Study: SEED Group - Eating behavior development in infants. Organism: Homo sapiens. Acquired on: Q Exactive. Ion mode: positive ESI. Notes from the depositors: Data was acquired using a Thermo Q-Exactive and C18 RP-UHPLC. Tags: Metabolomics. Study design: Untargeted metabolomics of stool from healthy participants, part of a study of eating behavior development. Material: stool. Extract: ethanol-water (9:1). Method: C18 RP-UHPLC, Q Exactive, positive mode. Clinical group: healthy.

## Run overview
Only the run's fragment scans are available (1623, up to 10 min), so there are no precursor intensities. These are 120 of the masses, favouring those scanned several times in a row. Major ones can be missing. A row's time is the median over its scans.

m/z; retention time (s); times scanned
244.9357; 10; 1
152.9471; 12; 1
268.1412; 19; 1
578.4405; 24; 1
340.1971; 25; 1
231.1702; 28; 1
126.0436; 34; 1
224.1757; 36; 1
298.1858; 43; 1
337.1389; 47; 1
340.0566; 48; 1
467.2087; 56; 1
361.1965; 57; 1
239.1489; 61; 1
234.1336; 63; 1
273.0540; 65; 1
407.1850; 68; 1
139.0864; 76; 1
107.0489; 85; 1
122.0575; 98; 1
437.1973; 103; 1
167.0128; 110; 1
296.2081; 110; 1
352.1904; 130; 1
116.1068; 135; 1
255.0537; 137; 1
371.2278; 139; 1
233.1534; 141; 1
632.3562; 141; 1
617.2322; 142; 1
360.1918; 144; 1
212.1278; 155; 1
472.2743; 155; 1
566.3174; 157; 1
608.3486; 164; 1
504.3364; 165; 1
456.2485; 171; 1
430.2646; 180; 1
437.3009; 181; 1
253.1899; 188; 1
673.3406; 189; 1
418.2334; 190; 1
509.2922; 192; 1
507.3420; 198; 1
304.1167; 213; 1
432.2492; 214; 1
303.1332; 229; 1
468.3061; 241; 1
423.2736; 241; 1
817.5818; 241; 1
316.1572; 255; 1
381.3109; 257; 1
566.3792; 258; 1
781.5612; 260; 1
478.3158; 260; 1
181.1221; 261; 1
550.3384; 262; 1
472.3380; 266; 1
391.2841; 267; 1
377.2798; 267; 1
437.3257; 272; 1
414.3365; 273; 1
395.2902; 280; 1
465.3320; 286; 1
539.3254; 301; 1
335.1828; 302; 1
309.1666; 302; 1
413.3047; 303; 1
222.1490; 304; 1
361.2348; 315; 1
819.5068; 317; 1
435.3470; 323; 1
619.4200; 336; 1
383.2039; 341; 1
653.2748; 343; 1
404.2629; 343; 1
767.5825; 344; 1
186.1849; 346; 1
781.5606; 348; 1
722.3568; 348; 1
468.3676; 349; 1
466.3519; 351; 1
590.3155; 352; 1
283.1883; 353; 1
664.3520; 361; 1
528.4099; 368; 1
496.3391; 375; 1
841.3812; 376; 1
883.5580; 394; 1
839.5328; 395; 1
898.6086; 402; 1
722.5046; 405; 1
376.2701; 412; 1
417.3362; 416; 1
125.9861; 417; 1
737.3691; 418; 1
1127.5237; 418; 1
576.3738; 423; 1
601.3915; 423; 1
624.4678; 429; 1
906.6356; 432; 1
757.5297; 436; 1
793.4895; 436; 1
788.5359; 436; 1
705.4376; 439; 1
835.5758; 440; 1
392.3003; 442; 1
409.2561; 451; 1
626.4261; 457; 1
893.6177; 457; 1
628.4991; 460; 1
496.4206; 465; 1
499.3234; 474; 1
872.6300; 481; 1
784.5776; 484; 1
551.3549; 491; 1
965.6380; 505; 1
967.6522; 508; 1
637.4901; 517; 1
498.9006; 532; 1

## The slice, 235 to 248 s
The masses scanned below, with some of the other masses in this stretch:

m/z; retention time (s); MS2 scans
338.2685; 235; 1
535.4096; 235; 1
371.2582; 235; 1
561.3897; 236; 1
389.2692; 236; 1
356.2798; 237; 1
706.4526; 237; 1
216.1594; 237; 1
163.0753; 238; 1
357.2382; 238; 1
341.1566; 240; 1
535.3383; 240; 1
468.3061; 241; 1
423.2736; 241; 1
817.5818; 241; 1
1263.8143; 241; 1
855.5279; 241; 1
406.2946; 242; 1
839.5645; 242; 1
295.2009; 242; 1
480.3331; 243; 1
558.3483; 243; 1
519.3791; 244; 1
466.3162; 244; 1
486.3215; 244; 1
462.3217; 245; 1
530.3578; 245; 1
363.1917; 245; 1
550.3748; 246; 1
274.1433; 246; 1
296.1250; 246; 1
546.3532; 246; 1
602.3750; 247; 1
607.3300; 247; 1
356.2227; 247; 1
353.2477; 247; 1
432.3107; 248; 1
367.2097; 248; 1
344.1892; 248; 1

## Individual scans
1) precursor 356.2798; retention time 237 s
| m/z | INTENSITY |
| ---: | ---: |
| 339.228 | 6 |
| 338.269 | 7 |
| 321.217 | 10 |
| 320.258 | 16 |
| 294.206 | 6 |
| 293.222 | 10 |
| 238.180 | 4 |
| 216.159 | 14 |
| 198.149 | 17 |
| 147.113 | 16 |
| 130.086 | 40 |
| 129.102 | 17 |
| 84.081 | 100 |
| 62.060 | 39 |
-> Tentatively the lipid NAE 18:2;O2 (C20H37NO4, [M+H]+). Confidence 0.56.
Assigned peaks:
62.060: C2H8NO+
84.081: C5H10N+
130.086: C6H12NO2+
198.149: C11H20NO2+
216.159: C11H22NO3+
238.180: C14H24NO2+
294.206: C17H28NO3+
320.258: C20H34NO2+ loss of 2 H2O
338.269: C20H36NO3+ loss of H2O

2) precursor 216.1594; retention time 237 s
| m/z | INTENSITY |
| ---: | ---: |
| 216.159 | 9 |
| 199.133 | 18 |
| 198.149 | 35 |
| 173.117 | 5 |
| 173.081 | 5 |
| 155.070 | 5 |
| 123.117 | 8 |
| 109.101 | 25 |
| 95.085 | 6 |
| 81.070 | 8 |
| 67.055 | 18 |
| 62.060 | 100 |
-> Likely formula C11H21NO3 ([M+H]+, ion C11H22NO3+). Confidence 0.96. Likely class: Organonitrogen compounds.
Chance of each structure for C11H21NO3 [M+H]+:
O=CCCCCCCCC(=O)NCCO (in silico), p=11%
CC(=O)CCCCCCC(=O)NCCO (in silico), p=7%
something else, p=82%
Assigned peaks:
62.060: C2H8NO+
67.055: C5H7+
81.070: C6H9+
95.085: C7H11+
109.101: C8H13+
123.117: C9H15+ loss of C2H7NO3
173.117: C9H17O3+ loss of C2H5N
198.149: C11H20NO2+ loss of H2O
199.133: C11H19O3+ loss of NH3
216.159: C11H22NO3+ precursor

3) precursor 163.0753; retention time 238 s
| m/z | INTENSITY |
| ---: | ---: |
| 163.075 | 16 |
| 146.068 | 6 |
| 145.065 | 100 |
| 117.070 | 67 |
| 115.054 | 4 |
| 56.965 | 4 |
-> Likely formula C10H10O2 ([M+H]+, ion C10H11O2+). Confidence 0.95.
Assigned peaks:
115.054: C9H7+ loss of CH4O2
117.070: C9H9+ loss of CH2O2
145.065: C10H9O+ loss of H2O
163.075: C10H11O2+ precursor

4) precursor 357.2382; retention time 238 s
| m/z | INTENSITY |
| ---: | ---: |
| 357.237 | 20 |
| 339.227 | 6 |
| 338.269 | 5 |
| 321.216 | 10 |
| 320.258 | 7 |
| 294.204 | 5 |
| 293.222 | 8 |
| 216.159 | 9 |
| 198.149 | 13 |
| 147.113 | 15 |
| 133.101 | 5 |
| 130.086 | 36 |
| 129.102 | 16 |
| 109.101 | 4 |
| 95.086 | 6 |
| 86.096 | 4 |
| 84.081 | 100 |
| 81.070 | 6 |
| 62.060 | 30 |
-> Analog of FA 12:2 amide of lysine; mass difference +31.9898, +O2. Ion C18H33N2O5+, neutral C18H32N2O5. The formula is firmer than the structure.
Assigned peaks:
81.070: C6H9+
84.081: C5H10N+
86.096: C5H12N+
95.086: C7H11+
109.101: C8H13+
129.102: C6H13N2O+
130.086: C6H12NO2+
133.101: C10H13+
147.113: C6H15N2O2+
339.227: C18H31N2O4+ loss of H2O
357.237: C18H33N2O5+ precursor

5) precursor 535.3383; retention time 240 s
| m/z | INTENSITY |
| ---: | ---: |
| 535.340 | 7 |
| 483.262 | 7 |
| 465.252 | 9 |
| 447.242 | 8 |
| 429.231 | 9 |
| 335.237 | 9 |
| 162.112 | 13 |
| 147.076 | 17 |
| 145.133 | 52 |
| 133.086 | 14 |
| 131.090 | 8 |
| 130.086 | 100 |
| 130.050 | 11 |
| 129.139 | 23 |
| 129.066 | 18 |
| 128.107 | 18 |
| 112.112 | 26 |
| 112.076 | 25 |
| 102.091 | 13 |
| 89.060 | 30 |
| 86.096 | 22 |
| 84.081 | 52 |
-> The ion is C29H47N2O7+. This scan alone may not settle the call. Confidence 0.91.
Assigned peaks:
84.081: C5H10N+
86.096: C5H12N+
102.091: C5H12NO+
112.076: C6H10NO+
112.112: C7H14N+
128.107: C7H14NO+
129.066: C5H9N2O2+
129.139: C7H17N2+
130.050: C5H8NO3+
130.086: C6H12NO2+
145.133: C7H17N2O+
147.076: C5H11N2O3+
162.112: C7H16NO3+
535.340: C29H47N2O7+ precursor

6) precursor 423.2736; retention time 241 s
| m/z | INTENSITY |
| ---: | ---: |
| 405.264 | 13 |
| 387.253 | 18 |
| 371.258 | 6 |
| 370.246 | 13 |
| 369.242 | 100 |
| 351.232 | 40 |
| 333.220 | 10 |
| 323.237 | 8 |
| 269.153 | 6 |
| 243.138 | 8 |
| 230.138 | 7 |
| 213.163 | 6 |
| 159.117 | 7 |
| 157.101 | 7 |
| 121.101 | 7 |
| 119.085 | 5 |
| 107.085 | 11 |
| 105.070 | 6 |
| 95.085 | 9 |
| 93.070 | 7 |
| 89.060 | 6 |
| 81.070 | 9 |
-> Level 3: related to the [M+H]+ ion of 3-alpha-7-beta-12-keto, CC(CCC(=O)O)C1CCC2C3C(O)CC4CC(O)CCC4(C)C3CC(=O)C12C, with +O (+15.9949 Da). That gives C24H38O6 ([M+H]+). The formula is firmer than the structure.
Assigned peaks:
81.070: C6H9+
93.070: C7H9+
95.085: C7H11+
105.070: C8H9+
107.085: C8H11+
119.085: C9H11+
121.101: C9H13+
157.101: C12H13+
159.117: C12H15+
213.163: C16H21+
323.237: C23H31O+
333.220: C24H29O+
351.232: C24H31O2+
369.242: C24H33O3+ loss of 3 H2O
387.253: C24H35O4+ loss of 2 H2O
405.264: C24H37O5+ loss of H2O

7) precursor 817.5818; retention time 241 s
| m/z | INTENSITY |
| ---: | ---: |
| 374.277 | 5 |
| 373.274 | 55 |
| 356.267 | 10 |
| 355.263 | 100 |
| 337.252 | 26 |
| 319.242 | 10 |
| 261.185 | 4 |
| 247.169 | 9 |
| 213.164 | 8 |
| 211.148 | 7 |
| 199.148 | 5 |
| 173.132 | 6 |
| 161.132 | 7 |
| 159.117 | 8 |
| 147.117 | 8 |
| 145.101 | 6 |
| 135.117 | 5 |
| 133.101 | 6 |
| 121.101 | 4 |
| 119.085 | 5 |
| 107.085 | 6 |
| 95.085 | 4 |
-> The ion is C48H81O10+. Confidence 1.00.
Assigned peaks:
95.085: C7H11+
107.085: C8H11+
119.085: C9H11+
121.101: C9H13+
133.101: C10H13+
135.117: C10H15+
145.101: C11H13+
147.117: C11H15+
159.117: C12H15+
161.132: C12H17+
173.132: C13H17+
199.148: C15H19+
211.148: C16H19+
213.164: C16H21+
247.169: C16H23O2+
261.185: C17H25O2+
319.242: C24H31+
337.252: C24H33O+
355.263: C24H35O2+
373.274: C24H37O3+

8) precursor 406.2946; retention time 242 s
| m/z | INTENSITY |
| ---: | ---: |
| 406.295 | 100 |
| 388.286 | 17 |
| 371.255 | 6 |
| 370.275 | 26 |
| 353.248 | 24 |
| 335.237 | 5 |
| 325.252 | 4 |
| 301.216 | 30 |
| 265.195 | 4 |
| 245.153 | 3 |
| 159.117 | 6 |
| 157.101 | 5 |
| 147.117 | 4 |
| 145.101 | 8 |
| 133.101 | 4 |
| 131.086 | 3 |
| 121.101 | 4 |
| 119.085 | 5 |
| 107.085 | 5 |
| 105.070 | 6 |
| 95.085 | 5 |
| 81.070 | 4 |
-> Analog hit: 3-alpha-7-beta-12-keto | CC(CCC(=O)O)C1CCC2C3C(O)CC4CC(O)CCC4(C)C3CC(=O)C12C | [M+H]+ | delta -0.9840 | +HN -O. Likely C24H39NO4, observed as [M+H]+. The scaffold is a hypothesis.
Assigned peaks:
81.070: C6H9+
95.085: C7H11+
105.070: C8H9+
107.085: C8H11+
119.085: C9H11+
121.101: C9H13+
131.086: C10H11+
133.101: C10H13+
145.101: C11H13+
147.117: C11H15+
157.101: C12H13+
159.117: C12H15+
245.153: C16H21O2+
325.252: C23H33O+
335.237: C24H31O+
353.248: C24H33O2+ loss of 2 H2O + NH3
370.275: C24H36NO2+ loss of 2 H2O
388.286: C24H38NO3+ loss of H2O
406.295: C24H40NO4+ precursor

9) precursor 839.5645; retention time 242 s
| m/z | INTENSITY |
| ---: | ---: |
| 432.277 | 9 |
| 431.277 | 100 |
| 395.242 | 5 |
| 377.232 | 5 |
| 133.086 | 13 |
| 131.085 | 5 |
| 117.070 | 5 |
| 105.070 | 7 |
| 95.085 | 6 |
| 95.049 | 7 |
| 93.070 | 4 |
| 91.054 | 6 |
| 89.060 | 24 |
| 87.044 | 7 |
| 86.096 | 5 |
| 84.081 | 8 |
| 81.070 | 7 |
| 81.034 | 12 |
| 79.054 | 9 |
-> The ion is C48H80NaO10+. Confidence 0.92.
Assigned peaks:
79.054: C6H7+
81.034: C5H5O+
81.070: C6H9+
87.044: C4H7O2+
91.054: C7H7+
93.070: C7H9+
95.049: C6H7O+
95.085: C7H11+
105.070: C8H9+
117.070: C9H9+
131.085: C10H11+
377.232: C22H33O5+
395.242: C22H35O6+
431.277: C24H40NaO5+

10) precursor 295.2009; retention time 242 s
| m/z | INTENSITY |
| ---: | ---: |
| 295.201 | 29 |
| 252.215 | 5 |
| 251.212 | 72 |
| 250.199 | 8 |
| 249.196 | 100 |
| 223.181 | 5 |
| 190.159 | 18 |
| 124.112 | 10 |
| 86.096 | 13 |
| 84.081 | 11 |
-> Likely formula C16H26N2O3 ([M+H]+, ion C16H27N2O3+). Confidence 0.70.
Chance of each structure for C16H26N2O3 [M+H]+:
CCCC12CN3CC(CCC)(CN(C1)C3(C)C(=O)O)C2=O, p=6%
CC(C)C12CN3CC(C(C)C)(CN(C1)C3(C)C(=O)O)C2=O, p=4%
something else, p=90%
Assigned peaks:
84.081: C5H10N+
86.096: C5H12N+
124.112: C8H14N+
190.159: C13H20N+
223.181: C13H23N2O+ loss of C3H4O2
249.196: C15H25N2O+ loss of CH2O2
251.212: C15H27N2O+ loss of CO2
295.201: C16H27N2O3+ precursor

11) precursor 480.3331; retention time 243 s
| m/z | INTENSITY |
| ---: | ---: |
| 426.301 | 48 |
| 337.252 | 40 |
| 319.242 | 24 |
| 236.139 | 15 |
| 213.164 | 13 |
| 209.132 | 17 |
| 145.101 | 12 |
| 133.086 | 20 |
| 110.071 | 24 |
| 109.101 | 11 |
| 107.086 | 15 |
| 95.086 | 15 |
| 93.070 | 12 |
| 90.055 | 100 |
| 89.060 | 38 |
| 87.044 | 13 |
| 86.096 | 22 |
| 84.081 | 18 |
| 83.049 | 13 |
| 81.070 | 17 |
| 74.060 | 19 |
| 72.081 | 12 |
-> Likely formula C27H45NO6 ([M+H]+, ion C27H46NO6+). Confidence 0.89.
Assigned peaks:
72.081: C4H10N+
74.060: C3H8NO+
81.070: C6H9+
83.049: C5H7O+
84.081: C5H10N+
86.096: C5H12N+
87.044: C4H7O2+
90.055: C3H8NO2+
93.070: C7H9+
95.086: C7H11+
107.086: C8H11+
109.101: C8H13+
145.101: C11H13+
209.132: C16H17+
213.164: C16H21+
319.242: C24H31+
337.252: C24H33O+
426.301: C27H40NO3+ loss of 3 H2O

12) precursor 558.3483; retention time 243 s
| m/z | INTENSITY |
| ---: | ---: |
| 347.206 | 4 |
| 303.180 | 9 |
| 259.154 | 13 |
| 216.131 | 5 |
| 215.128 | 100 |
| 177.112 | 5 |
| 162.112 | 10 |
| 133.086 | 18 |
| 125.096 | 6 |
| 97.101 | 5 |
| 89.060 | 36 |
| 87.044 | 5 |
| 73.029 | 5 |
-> Likely formula C25H48O12 ([M+NH4]+, ion C25H52NO12+). Confidence 0.98.
Chance of each structure for C25H48O12 [M+NH4]+:
O=C(O)CCCCCCCC(=O)OCCOCCOCCOCCOCCOCCOCCOCCO (in silico), p=13%
O=C(CCCCCCCC(=O)OCCOCCOCCOCCO)OCCOCCOCCOCCO (in silico), p=9%
something else, p=78%
Assigned peaks:
73.029: C3H5O2+
87.044: C4H7O2+
89.060: C4H9O2+
97.101: C7H13+
125.096: C8H13O+
133.086: C6H13O3+
162.112: C7H16NO3+
177.112: C8H17O4+
215.128: C11H19O4+
259.154: C13H23O5+
303.180: C15H27O6+

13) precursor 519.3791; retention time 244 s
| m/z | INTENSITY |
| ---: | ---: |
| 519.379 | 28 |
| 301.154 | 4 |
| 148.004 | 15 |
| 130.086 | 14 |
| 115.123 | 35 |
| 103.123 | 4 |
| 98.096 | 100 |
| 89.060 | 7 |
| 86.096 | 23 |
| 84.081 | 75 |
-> Tentative composition C30H51N2O5+. This scan alone may not settle the call. Confidence 0.75.
Assigned peaks:
84.081: C5H10N+
86.096: C5H12N+
98.096: C6H12N+
103.123: C5H15N2+
115.123: C6H15N2+
130.086: C6H12NO2+
519.379: C30H51N2O5+ precursor

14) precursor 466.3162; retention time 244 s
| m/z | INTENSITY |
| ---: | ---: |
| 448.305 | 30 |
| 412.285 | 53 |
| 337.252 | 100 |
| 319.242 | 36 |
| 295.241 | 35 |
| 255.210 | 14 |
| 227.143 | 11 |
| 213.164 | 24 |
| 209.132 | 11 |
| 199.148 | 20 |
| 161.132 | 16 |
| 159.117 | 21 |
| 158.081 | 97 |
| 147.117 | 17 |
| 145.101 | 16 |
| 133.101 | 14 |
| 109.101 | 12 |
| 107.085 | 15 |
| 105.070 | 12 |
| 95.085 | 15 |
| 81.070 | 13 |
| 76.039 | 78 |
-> [M+H]+, C26H43NO6, CC(CCC(O)=NCC(=O)O)C1CCC2C3C(O)CC4CC(O)CCC4(C)C3CC(O)C12C, glycocholic acid [level 2] A positional isomer or stereoisomer could give the same spectrum.
Assigned peaks:
76.039: C2H6NO2+
81.070: C6H9+
95.085: C7H11+
105.070: C8H9+
107.085: C8H11+
109.101: C8H13+
133.101: C10H13+
145.101: C11H13+
147.117: C11H15+
158.081: C7H12NO3+ from *C(C)CCC(O)=NCC(=O)O
159.117: C12H15+
161.132: C12H17+
199.148: C15H19+
209.132: C16H17+
213.164: C16H21+
227.143: C16H19O+
319.242: C24H31+
337.252: C24H33O+
412.285: C26H38NO3+ loss of 3 H2O
448.305: C26H42NO5+ loss of H2O

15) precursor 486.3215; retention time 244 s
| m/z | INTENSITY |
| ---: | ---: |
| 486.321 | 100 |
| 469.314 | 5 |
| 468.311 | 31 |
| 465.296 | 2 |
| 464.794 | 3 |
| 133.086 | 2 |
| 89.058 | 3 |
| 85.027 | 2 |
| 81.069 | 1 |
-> The ion is C29H44NO5+. This scan alone may not settle the call. Confidence 0.92.
Assigned peaks:
468.311: C29H42NO4+ loss of H2O
486.321: C29H44NO5+ precursor

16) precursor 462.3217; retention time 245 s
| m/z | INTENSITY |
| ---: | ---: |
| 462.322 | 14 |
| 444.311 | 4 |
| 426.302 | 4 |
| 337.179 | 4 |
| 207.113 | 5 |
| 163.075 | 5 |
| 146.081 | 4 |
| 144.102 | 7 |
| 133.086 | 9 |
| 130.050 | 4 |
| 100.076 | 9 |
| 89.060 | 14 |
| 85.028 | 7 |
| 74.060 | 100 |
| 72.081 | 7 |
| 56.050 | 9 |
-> The ion is C27H44NO5+. Confidence 0.98.
Assigned peaks:
56.050: C3H6N+
72.081: C4H10N+
74.060: C3H8NO+
85.028: C4H5O2+
100.076: C5H10NO+
130.050: C5H8NO3+
144.102: C7H14NO2+
146.081: C6H12NO3+
163.075: C10H11O2+
444.311: C27H42NO4+ loss of H2O
462.322: C27H44NO5+ precursor

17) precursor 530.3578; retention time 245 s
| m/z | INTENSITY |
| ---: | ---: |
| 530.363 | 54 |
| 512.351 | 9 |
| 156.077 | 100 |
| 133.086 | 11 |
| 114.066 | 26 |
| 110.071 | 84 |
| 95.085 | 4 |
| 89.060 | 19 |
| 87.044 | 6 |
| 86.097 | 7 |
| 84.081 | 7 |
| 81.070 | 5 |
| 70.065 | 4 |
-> Level 3: C30H47N3O5 | [M+H]+ | His-DCA or isomer | CC(CCC(=O)NC(Cc1c[nH]cn1)C(=O)O)C1CCC2C3CCC4CC(O)CCC4(C)C3CC(O)C12C Alternative with the same formula: CC(CCC(=O)O)C1CCC2C3C(O)CC4CC(NC(Cc5cnc[nH]5)C(=O)O)CCC4(C)C3CCC12C.
Assigned peaks:
81.070: C6H9+
95.085: C7H11+
110.071: C5H8N3+
156.077: C6H10N3O2+
530.363: C30H48N3O5+ precursor

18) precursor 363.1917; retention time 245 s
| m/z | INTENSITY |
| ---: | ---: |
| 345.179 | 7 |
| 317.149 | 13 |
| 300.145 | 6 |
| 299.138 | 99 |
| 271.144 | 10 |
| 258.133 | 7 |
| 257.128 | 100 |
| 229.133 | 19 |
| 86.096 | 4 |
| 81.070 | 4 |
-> Tentative composition C19H27N2O5+. This scan alone may not settle the call. Confidence 0.61.
Assigned peaks:
81.070: C6H9+
86.096: C5H12N+
229.133: C14H17N2O+
257.128: C15H17N2O2+
271.144: C16H19N2O2+ loss of C3H8O3
299.138: C17H19N2O3+
317.149: C17H21N2O4+ loss of C2H6O

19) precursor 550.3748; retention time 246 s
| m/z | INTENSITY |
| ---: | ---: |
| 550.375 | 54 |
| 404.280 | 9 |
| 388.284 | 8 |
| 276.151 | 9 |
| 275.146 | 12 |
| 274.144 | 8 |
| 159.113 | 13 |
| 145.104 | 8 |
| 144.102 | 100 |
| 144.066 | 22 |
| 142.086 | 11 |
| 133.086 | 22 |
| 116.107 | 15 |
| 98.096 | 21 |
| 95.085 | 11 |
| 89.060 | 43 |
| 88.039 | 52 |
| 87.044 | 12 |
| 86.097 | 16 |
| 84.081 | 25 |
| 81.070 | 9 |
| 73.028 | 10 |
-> Tentative formulas, best first: C31H52NO7+, score 0.24. Small ions: 159.113 C7H15N2O2+, 144.102 C7H14NO2+, 144.066 C6H10NO3+, 142.086 C7H12NO2+, 133.086 C6H13O3+, 116.107 C6H14NO+, 98.096 C6H12N+, 95.085 C7H11+, 89.060 C4H9O2+, 88.039 C3H6NO2+, 87.044 C4H7O2+, 86.097 C5H12N+, 84.081 C5H10N+, 81.070 C6H9+, 73.028 C3H5O2+. Often a marker: 133.086 (polyethylene glycol unit), 89.060 (polyethylene glycol unit), 86.097 (leucine or isoleucine immonium); isomers are possible.

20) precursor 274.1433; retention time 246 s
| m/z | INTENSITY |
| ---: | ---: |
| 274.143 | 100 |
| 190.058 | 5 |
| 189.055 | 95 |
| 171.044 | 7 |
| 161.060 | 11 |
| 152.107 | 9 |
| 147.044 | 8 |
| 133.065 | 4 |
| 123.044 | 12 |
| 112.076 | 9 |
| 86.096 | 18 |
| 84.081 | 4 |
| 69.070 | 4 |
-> Tentatively O=C(C=CC=Cc1ccc(O)c(O)c1)N1CCCCC1 (C16H19NO3, [M+H]+). Confidence 0.66.
Chance of each structure for C16H19NO3 [M+H]+:
O=C(C=CC=Cc1ccc(O)c(O)c1)N1CCCCC1, p=66%
something else, p=34%
Assigned peaks:
69.070: C5H9+
84.081: C5H10N+
86.096: C5H12N+
112.076: C6H10NO+
123.044: C7H7O2+
133.065: C9H9O+
147.044: C9H7O2+
152.107: C9H14NO+
161.060: C10H9O2+
171.044: C11H7O2+
189.055: C11H9O3+ loss of C5H11N
274.143: C16H20NO3+ precursor

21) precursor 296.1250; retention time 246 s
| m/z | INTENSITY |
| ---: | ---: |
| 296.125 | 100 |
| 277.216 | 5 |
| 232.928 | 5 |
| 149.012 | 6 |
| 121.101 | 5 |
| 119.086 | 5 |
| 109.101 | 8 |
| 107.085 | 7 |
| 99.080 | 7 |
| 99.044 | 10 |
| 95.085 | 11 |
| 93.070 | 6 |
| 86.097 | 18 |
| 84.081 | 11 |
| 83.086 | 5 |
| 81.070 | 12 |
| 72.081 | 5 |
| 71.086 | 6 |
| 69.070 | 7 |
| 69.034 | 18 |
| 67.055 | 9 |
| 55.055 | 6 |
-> Elutes with scan 20, and the two masses fit one molecule, C16H19NO3, as [M+H]+ there and [M+Na]+ here. The ion is then C16H19NNaO3+.
Assigned peaks:
55.055: C4H7+
67.055: C5H7+
69.034: C4H5O+
69.070: C5H9+
71.086: C5H11+
72.081: C4H10N+
81.070: C6H9+
83.086: C6H11+
84.081: C5H10N+
86.097: C5H12N+
93.070: C7H9+
95.085: C7H11+
99.044: C5H7O2+
99.080: C6H11O+
107.085: C8H11+
109.101: C8H13+
119.086: C9H11+
121.101: C9H13+
296.125: C16H19NNaO3+ precursor

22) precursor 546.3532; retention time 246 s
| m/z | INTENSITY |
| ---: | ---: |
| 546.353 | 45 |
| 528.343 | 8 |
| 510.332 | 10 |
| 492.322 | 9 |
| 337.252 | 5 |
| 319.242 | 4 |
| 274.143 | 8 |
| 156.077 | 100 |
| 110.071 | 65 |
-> Likely formula C30H47N3O6 ([M+H]+, ion C30H48N3O6+). Confidence 0.98. Likely class: Steroids and steroid derivatives.
Chance of each structure for C30H47N3O6 [M+H]+:
His-CA, CC(CCC(=O)NC(Cc1cnc[nH]1)C(=O)O)C1CCC2C3C(O)CC4CC(O)CCC4(C)C3CC(O)C12C, p=14%
His-bMCA, CC(CCC(=O)NC(Cc1cnc[nH]1)C(=O)O)C1CCC2C3C(O)C(O)C4CC(O)CCC4(C)C3CCC12C (in silico), p=8%
something else, p=78%
Assigned peaks:
110.071: C5H8N3+
156.077: C6H10N3O2+
274.143: C16H20NO3+
319.242: C24H31+
337.252: C24H33O+
492.322: C30H42N3O3+ loss of 3 H2O
510.332: C30H44N3O4+ loss of 2 H2O
528.343: C30H46N3O5+ loss of H2O
546.353: C30H48N3O6+ precursor

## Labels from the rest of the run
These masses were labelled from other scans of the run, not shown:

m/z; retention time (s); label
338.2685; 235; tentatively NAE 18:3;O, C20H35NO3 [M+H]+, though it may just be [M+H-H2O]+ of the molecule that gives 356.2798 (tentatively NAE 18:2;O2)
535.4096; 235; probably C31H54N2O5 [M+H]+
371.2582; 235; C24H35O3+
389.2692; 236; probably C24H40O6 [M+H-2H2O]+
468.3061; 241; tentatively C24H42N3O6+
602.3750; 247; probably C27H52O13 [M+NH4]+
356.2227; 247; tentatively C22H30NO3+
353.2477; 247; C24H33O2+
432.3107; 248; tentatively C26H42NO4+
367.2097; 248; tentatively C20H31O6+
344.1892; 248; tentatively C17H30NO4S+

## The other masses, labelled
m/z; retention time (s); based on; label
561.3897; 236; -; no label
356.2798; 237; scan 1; tentatively NAE 18:2;O2, C20H37NO4 [M+H]+
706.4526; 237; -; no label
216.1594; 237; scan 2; probably C11H21NO3 [M+H]+
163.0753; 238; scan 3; probably C10H10O2 [M+H]+
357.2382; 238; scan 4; C18H33N2O5+
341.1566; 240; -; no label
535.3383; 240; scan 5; probably C29H47N2O7+
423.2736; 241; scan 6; probably C24H38O6 [M+H]+
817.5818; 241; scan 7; C48H81O10+
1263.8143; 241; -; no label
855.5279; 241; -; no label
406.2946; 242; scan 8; probably C24H39NO4 [M+H]+
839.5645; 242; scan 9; C48H80NaO10+
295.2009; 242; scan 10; probably C16H26N2O3 [M+H]+
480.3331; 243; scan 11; probably C27H45NO6 [M+H]+
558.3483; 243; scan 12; probably C25H48O12 [M+NH4]+
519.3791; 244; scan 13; tentatively C30H51N2O5+
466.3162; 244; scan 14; putatively glycocholic acid, C26H43NO6 [M+H]+
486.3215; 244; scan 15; probably C29H44NO5+
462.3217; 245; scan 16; C27H44NO5+
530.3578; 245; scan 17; tentatively His-DCA or an isomer, C30H47N3O5 [M+H]+
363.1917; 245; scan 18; tentatively C19H27N2O5+
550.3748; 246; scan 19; no label
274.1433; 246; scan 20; tentatively O=C(C=CC=Cc1ccc(O)c(O)c1)N1CCCCC1, C16H19NO3 [M+H]+
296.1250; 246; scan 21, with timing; probably [M+Na]+ of the molecule that gives 274.1433 (tentatively O=C(C=CC=Cc1ccc(O)c(O)c1)N1CCCCC1)
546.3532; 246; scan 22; probably C30H47N3O6 [M+H]+
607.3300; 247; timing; probably [M+Na]+ of the molecule that gives 602.3750 (C27H52O13)

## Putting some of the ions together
- At 246 s, 2 masses probably come from one molecule, tentatively O=C(C=CC=Cc1ccc(O)c(O)c1)N1CCCCC1 (C16H19NO3): 274.1433 [M+H]+ and 296.1250 [M+Na]+.
- At 247 s, 2 masses probably come from one molecule, C27H52O13: 602.3750 [M+NH4]+ and 607.3300 [M+Na]+.